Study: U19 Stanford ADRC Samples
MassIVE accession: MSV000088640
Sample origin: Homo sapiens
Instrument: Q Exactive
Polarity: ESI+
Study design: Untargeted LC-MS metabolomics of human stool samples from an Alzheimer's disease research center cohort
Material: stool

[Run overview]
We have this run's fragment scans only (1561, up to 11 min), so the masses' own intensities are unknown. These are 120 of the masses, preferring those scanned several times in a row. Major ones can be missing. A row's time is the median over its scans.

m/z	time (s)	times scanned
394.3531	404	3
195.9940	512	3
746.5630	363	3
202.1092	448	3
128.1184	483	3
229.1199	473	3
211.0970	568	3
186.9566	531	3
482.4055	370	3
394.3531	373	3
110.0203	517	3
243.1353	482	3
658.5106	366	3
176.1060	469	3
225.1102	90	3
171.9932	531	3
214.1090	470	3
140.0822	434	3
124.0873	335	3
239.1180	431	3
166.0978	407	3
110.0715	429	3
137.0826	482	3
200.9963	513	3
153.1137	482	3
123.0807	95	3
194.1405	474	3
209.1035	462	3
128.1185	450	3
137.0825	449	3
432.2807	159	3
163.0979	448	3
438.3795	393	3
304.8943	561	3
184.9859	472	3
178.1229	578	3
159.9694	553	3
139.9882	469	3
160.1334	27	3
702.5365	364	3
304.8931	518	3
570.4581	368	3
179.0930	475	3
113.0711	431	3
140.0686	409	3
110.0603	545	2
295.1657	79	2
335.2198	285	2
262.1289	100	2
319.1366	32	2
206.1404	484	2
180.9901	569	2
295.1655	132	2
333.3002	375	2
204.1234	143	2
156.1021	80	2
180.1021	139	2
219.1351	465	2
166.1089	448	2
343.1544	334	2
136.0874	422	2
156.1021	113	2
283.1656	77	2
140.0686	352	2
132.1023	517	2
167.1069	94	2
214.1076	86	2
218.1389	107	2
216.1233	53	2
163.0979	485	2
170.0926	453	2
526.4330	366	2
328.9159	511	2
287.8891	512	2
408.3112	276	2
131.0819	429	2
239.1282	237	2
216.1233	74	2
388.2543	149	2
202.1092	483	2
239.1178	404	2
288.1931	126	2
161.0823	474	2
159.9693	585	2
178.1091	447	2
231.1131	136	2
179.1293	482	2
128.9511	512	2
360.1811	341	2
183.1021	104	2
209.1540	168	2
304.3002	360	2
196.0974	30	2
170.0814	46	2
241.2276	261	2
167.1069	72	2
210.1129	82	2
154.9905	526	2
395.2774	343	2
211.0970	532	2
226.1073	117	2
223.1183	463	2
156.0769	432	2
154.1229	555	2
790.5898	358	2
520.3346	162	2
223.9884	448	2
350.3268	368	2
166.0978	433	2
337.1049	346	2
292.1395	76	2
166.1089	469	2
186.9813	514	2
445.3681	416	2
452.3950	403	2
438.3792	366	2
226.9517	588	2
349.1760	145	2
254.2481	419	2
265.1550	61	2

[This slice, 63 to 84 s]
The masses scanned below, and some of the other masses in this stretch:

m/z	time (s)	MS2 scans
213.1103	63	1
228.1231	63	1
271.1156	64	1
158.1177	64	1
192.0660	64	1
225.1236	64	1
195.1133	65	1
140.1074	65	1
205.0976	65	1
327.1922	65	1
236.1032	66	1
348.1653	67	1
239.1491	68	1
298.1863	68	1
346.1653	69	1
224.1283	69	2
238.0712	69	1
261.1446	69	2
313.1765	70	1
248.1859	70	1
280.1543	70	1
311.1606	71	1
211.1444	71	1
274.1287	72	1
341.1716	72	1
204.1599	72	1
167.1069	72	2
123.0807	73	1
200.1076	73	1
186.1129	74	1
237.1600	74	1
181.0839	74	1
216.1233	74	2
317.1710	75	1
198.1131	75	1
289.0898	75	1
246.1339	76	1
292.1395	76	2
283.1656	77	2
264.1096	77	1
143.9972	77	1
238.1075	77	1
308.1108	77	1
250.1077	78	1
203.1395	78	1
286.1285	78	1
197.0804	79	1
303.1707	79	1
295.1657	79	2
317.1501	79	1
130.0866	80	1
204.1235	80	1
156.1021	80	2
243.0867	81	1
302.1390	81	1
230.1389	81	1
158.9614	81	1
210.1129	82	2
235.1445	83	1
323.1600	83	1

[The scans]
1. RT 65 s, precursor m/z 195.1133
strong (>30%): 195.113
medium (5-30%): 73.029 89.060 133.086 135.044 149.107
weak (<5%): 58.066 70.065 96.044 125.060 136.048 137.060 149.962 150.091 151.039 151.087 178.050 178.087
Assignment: Ion formula C10H15N2O2+; adduct and structure open. Estimated probability 0.94.

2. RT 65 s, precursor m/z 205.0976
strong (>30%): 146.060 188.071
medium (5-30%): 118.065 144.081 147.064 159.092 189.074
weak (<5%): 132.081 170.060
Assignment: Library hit: Tryptophan; C11H12N2O2; [M+H]+; NC(Cc1c[nH]c2ccccc12)C(=O)O. Could also be O=C(O)CNCc1c[nH]c2ccccc12.

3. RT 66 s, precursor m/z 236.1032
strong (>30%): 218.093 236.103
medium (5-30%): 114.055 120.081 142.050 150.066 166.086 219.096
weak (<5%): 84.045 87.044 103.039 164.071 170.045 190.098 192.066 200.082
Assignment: Assigned product ions: 218.093 C11H12N3O2+, 166.086 C9H12NO2+, 142.050 C6H8NO3+, 114.055 C5H8NO2+. Ion C11H14N3O3+, likely [M+H]+ of C11H13N3O3; structure open. Estimated probability 0.75.
Structure candidates for C11H13N3O3 [M+H]+, most likely first: 4-[(2-oxo-1,3-dihydrobenzimidazol-5-yl)amino]butanoic acid, O=C(O)CCCNc1ccc2[nH]c(=O)[nH]c2c1 (17%); something else (83%)

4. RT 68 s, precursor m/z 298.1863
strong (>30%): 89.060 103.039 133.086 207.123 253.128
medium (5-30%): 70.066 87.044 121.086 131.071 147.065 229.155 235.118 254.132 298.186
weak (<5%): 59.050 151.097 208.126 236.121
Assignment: Peaks explained: 253.128 C10H21O7+, 103.039 C4H7O3+. Ion C12H28NO7+, likely [M+NH4]+ of C12H24O7; structure open. Estimated probability 0.96. Likely class: Carboxylic acids and derivatives.
Structure candidates for C12H24O7 [M+NH4]+, most likely first: CCOC(=O)COCCOCCOCCOCCO (48%); something else (52%)

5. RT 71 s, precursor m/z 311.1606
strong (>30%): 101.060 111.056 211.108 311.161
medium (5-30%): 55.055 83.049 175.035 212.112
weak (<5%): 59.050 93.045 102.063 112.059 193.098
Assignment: Ion formula C15H23N2O5+; adduct and structure open. A better scan would help confirm this. Estimated probability 0.94.

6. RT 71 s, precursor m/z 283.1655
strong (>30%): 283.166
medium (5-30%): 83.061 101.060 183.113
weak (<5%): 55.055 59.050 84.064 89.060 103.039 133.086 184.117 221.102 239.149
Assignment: Best ion formula, uncertain: C14H23N2O4+. Estimated probability 0.62.
Structure candidates for C14H23N2O4 [M]+, most likely first: Cc1n(CCCCC(=O)O)cc[n+]1CCCCC(=O)O (in silico) (16%); something else (84%)

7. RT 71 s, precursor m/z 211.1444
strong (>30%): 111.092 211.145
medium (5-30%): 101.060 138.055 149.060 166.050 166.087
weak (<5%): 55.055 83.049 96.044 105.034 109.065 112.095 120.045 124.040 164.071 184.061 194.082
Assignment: Ion formula C11H19N2O2+; adduct and structure open. Estimated probability 0.99.

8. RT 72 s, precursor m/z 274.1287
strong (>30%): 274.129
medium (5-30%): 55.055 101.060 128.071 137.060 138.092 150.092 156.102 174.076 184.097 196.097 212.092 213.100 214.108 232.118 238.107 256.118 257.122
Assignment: Fragments: 256.118 C12H18NO5+, 101.060 C5H9O2+. Ion formula C12H20NO6+; adduct and structure open. Estimated probability 0.99.

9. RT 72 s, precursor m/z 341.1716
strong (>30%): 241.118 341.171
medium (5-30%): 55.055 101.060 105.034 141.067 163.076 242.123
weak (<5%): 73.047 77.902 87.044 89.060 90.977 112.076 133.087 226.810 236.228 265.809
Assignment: By mass alone: 141.067 C6H9N2O2+, 101.060 C5H9O2+, 55.055 C4H7+. Ranked ion formulas (unconfirmed): C16H25N2O6+ 0.19.

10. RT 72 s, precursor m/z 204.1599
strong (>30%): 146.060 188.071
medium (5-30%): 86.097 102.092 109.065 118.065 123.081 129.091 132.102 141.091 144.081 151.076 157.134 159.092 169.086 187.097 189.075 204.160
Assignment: Best ion formula, uncertain: C10H22NO3+. The call may need more than this one scan. Some main peaks are unassigned, so the spectrum may be mixed.

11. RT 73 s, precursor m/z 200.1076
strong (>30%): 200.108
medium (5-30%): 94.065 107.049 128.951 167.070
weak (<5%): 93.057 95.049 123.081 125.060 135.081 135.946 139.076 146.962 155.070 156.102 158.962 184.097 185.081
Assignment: Assigned ions: 135.081 C9H11O+, 123.081 C8H11O+, 107.049 C7H7O+, 95.049 C6H7O+, 94.065 C6H8N+. Ion C13H14NO+, likely [M+H]+ of C13H13NO; structure open. Estimated probability 0.88.
Structure candidates for C13H13NO [M+H]+, most likely first: 4-(2-pyridin-2-ylethyl)phenol, Oc1ccc(CCc2ccccn2)cc1 (11%); something else (89%)

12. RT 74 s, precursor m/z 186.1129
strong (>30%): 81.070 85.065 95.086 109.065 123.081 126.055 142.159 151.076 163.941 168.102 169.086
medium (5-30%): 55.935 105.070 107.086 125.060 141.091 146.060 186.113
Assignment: Ion formula C9H16NO3+; adduct and structure open. Estimated probability 0.99.

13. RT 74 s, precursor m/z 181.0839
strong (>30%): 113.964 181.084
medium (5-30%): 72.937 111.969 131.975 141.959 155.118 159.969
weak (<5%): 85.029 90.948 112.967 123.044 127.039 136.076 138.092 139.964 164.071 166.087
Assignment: Reads as inorganic or metal-containing ion. Estimated probability 0.80.

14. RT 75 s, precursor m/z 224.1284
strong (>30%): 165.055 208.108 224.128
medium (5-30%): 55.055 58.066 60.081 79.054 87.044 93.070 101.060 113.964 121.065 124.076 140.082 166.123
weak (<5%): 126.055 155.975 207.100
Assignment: Neutral losses: C3H9N to 165.055. Best ion formula, uncertain: C12H18NO3+. Estimated probability 0.65.

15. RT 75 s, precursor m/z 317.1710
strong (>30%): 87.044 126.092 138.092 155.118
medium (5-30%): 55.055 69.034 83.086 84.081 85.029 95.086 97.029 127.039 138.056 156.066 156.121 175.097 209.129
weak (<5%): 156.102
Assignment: Neutral losses: C6H10O5 to 155.118. Peaks explained: 155.118 C8H15N2O+, 87.044 C4H7O2+. Ion C14H25N2O6+, likely [M+H]+ of C14H24N2O6; structure open. Estimated probability 0.78.

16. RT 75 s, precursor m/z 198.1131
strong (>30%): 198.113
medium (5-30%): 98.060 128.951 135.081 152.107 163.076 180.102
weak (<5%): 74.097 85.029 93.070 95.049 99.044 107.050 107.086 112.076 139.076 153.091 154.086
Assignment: Peaks explained: 180.102 C10H14NO2+, 152.107 C9H14NO+, 135.081 C9H11O+, 98.060 C5H8NO+. Level 4: C10H16NO3+.

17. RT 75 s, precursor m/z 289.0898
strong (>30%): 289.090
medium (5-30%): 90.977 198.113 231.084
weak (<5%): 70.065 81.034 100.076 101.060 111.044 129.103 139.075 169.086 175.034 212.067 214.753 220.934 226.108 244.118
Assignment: By mass alone: 111.044 C6H7O2+, 101.060 C5H9O2+, 100.076 C5H10NO+, 81.034 C5H5O+, 70.065 C4H8N+.

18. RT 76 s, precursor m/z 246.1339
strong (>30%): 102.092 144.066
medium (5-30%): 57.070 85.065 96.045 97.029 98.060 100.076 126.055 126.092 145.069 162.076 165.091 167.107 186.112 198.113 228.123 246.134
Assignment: Ion formula C11H20NO5+; adduct and structure open. Estimated probability 0.99.
Structure candidates for C11H21NO6 [M+H-H2O]+, most likely first: CCCCC(=O)NC1C(O)OC(CO)C(O)C1O (26%); CC(C)CC(=O)NC1C(O)OC(CO)C(O)C1O (in silico) (5%); CCCCC(=O)NC1OC(CO)C(O)C(O)C1O (4%); something else (65%)

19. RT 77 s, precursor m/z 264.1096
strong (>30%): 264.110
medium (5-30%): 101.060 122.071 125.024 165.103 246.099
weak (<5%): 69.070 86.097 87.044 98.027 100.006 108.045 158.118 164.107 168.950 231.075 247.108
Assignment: Ion C11H14N5O3+, likely [M+H]+ of C11H13N5O3; structure open. Estimated probability 0.74.

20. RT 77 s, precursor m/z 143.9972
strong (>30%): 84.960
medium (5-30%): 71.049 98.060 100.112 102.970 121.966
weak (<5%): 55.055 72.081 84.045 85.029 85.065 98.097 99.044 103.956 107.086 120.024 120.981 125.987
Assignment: No annotation.

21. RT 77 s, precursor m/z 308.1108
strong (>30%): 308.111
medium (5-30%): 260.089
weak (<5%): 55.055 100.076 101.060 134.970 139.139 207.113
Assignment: Best ion formula, uncertain: C13H19NNaO6+. Estimated probability 0.52.

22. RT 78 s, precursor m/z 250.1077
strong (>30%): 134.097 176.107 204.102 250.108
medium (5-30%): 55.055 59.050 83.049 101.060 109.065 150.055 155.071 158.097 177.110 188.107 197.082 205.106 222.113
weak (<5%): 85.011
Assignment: Ion formula C13H16NO4+; adduct and structure open. Estimated probability 1.00.

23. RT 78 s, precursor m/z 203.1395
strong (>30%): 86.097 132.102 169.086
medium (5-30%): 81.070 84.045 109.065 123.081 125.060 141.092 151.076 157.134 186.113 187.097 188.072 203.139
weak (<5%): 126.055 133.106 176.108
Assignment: Ion C9H19N2O3+, likely [M+H]+ of C9H18N2O3; structure open. Estimated probability 0.92.
Structure candidates for C9H18N2O3 [M+H]+, most likely first: Ala-Leu, CC(C)CC(NC(=O)C(C)N)C(=O)O (34%); Ala-Ile, CCC(C)C(NC(=O)C(C)N)C(=O)O (22%); H-Beta-Ala-Leu-OH, CC(C)CC(NC(=O)CCN)C(=O)O (4%); 2-(3-aminopropanoylamino)-3-methylpentanoic acid, CCC(C)C(NC(=O)CCN)C(=O)O (3%); something else (37%)

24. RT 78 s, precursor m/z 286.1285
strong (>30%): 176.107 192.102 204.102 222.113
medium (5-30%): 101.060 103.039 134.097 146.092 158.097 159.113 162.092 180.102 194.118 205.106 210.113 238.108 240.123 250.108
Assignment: Assigned product ions: 222.113 C12H16NO3+, 204.102 C12H14NO2+, 192.102 C11H14NO2+, 180.102 C10H14NO2+, 176.107 C11H14NO+, 101.060 C5H9O2+. Ion C13H20NO6+, likely [M+H]+ of C13H19NO6; structure open. Estimated probability 0.93.

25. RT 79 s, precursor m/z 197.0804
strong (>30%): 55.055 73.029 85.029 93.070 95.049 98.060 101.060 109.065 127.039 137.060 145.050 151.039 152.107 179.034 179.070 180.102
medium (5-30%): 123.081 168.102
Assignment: Neutral losses: H2O to 179.070, C2H6O to 151.039, C2H4O2 to 137.060, C2H2O3 to 123.081. By mass alone: 145.050 C6H9O4+, 127.039 C6H7O3+, 85.029 C4H5O2+, 73.029 C3H5O2+, 55.055 C4H7+.

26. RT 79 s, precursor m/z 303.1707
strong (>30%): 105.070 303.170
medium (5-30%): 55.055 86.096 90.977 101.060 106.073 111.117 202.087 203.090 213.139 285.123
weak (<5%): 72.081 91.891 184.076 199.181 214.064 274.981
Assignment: By mass alone: 111.117 C8H15+, 105.070 C8H9+, 101.060 C5H9O2+, 86.096 C5H12N+, 55.055 C4H7+. Ranked ion formulas (unconfirmed): C17H23N2O3+ 0.56. The first would be C17H22N2O3 as [M+H]+.

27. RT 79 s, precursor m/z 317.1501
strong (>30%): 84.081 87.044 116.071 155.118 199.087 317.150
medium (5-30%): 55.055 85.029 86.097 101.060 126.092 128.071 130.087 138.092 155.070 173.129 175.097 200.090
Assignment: Best ion formula, uncertain: C17H21N2O4+. Estimated probability 0.60.

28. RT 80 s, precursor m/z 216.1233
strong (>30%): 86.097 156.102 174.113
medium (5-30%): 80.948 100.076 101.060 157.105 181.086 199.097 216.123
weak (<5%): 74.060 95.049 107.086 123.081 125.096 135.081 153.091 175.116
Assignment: Ion formula C10H18NO4+; adduct and structure open. Estimated probability 1.00.

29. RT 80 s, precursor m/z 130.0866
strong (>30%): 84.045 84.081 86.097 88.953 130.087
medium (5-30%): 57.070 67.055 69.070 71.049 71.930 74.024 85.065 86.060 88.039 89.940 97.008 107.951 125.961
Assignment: Neutral losses: C3H6 to 88.039, CO2 to 86.097, CH2O2 to 84.081, C2H6O to 84.045. Fragment formulas: 84.081 C5H10N+, 84.045 C4H6NO+. Ion C6H12NO2+, likely [M+H]+ of C6H11NO2; structure open. Estimated probability 0.82.

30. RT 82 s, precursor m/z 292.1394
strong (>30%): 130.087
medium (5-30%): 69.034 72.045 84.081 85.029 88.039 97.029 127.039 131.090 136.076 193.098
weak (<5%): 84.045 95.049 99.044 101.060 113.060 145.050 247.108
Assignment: Neutral losses: C6H10O5 to 130.087. Ion C12H22NO7+, likely [M+H]+ of C12H21NO7; structure open. Estimated probability 0.86.

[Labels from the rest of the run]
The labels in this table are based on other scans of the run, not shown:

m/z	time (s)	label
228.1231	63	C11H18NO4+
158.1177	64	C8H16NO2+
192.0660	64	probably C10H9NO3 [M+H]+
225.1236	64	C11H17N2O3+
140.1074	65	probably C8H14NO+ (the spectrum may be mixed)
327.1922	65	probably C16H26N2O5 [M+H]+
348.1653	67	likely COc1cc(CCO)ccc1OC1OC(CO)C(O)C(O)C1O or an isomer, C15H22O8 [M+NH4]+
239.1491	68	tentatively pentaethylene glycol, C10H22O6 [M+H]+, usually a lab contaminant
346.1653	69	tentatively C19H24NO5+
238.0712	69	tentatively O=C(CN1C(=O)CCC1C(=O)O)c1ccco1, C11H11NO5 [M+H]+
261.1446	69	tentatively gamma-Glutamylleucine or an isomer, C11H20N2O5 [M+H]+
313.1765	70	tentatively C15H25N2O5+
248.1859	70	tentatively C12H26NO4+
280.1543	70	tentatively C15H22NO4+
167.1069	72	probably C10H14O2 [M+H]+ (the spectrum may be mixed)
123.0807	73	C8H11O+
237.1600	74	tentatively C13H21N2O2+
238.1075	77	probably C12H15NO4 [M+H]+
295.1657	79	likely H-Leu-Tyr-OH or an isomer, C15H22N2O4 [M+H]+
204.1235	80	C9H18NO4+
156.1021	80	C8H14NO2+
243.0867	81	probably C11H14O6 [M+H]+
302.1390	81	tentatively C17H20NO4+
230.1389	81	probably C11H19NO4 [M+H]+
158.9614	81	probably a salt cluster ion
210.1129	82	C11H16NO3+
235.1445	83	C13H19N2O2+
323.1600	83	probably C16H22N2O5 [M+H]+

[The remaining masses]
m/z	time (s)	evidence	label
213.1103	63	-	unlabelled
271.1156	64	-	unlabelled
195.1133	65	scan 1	C10H15N2O2+
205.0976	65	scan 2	putatively Tryptophan or an isomer, C11H12N2O2 [M+H]+
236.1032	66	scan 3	probably C11H13N3O3 [M+H]+
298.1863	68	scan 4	probably C12H24O7 [M+NH4]+
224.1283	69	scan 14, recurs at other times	tentatively C12H18NO3+ (perhaps background, or a peak's tail)
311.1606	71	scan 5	probably C15H23N2O5+
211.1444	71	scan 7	C11H19N2O2+
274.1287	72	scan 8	C12H20NO6+
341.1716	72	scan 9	unlabelled
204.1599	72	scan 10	tentatively C10H22NO3+ (the spectrum may be mixed)
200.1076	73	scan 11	probably C13H13NO [M+H]+
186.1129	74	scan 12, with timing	probably [M+H-NH3]+ of the molecule that gives 203.1395 (C9H18N2O3)
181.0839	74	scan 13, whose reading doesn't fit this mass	unlabelled
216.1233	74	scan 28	C10H18NO4+
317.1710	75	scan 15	probably C14H24N2O6 [M+H]+
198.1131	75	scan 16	C10H16NO3+
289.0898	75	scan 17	unlabelled
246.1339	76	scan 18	C11H20NO5+
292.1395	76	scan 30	probably C12H21NO7 [M+H]+
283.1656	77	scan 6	tentatively C14H23N2O4+
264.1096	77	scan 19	probably C11H13N5O3 [M+H]+
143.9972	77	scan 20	unlabelled
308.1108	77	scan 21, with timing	probably [M+Na]+ of the molecule that gives 286.1285 (C13H19NO6)
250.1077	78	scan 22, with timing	probably [M+H-2H2O]+ of the molecule that gives 286.1285 (C13H19NO6)
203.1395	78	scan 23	probably C9H18N2O3 [M+H]+
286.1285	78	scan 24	probably C13H19NO6 [M+H]+
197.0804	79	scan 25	unlabelled
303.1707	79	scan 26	unlabelled
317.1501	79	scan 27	tentatively C17H21N2O4+
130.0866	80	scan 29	probably C6H11NO2 [M+H]+

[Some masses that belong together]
- At 78 s, 2 masses probably come from one molecule, C9H18N2O3: 203.1395 [M+H]+ and 186.1129 [M+H-NH3]+.
- At 78 s, 3 masses probably come from one molecule, C13H19NO6: 286.1285 [M+H]+, 308.1108 [M+Na]+ and 250.1077 [M+H-2H2O]+.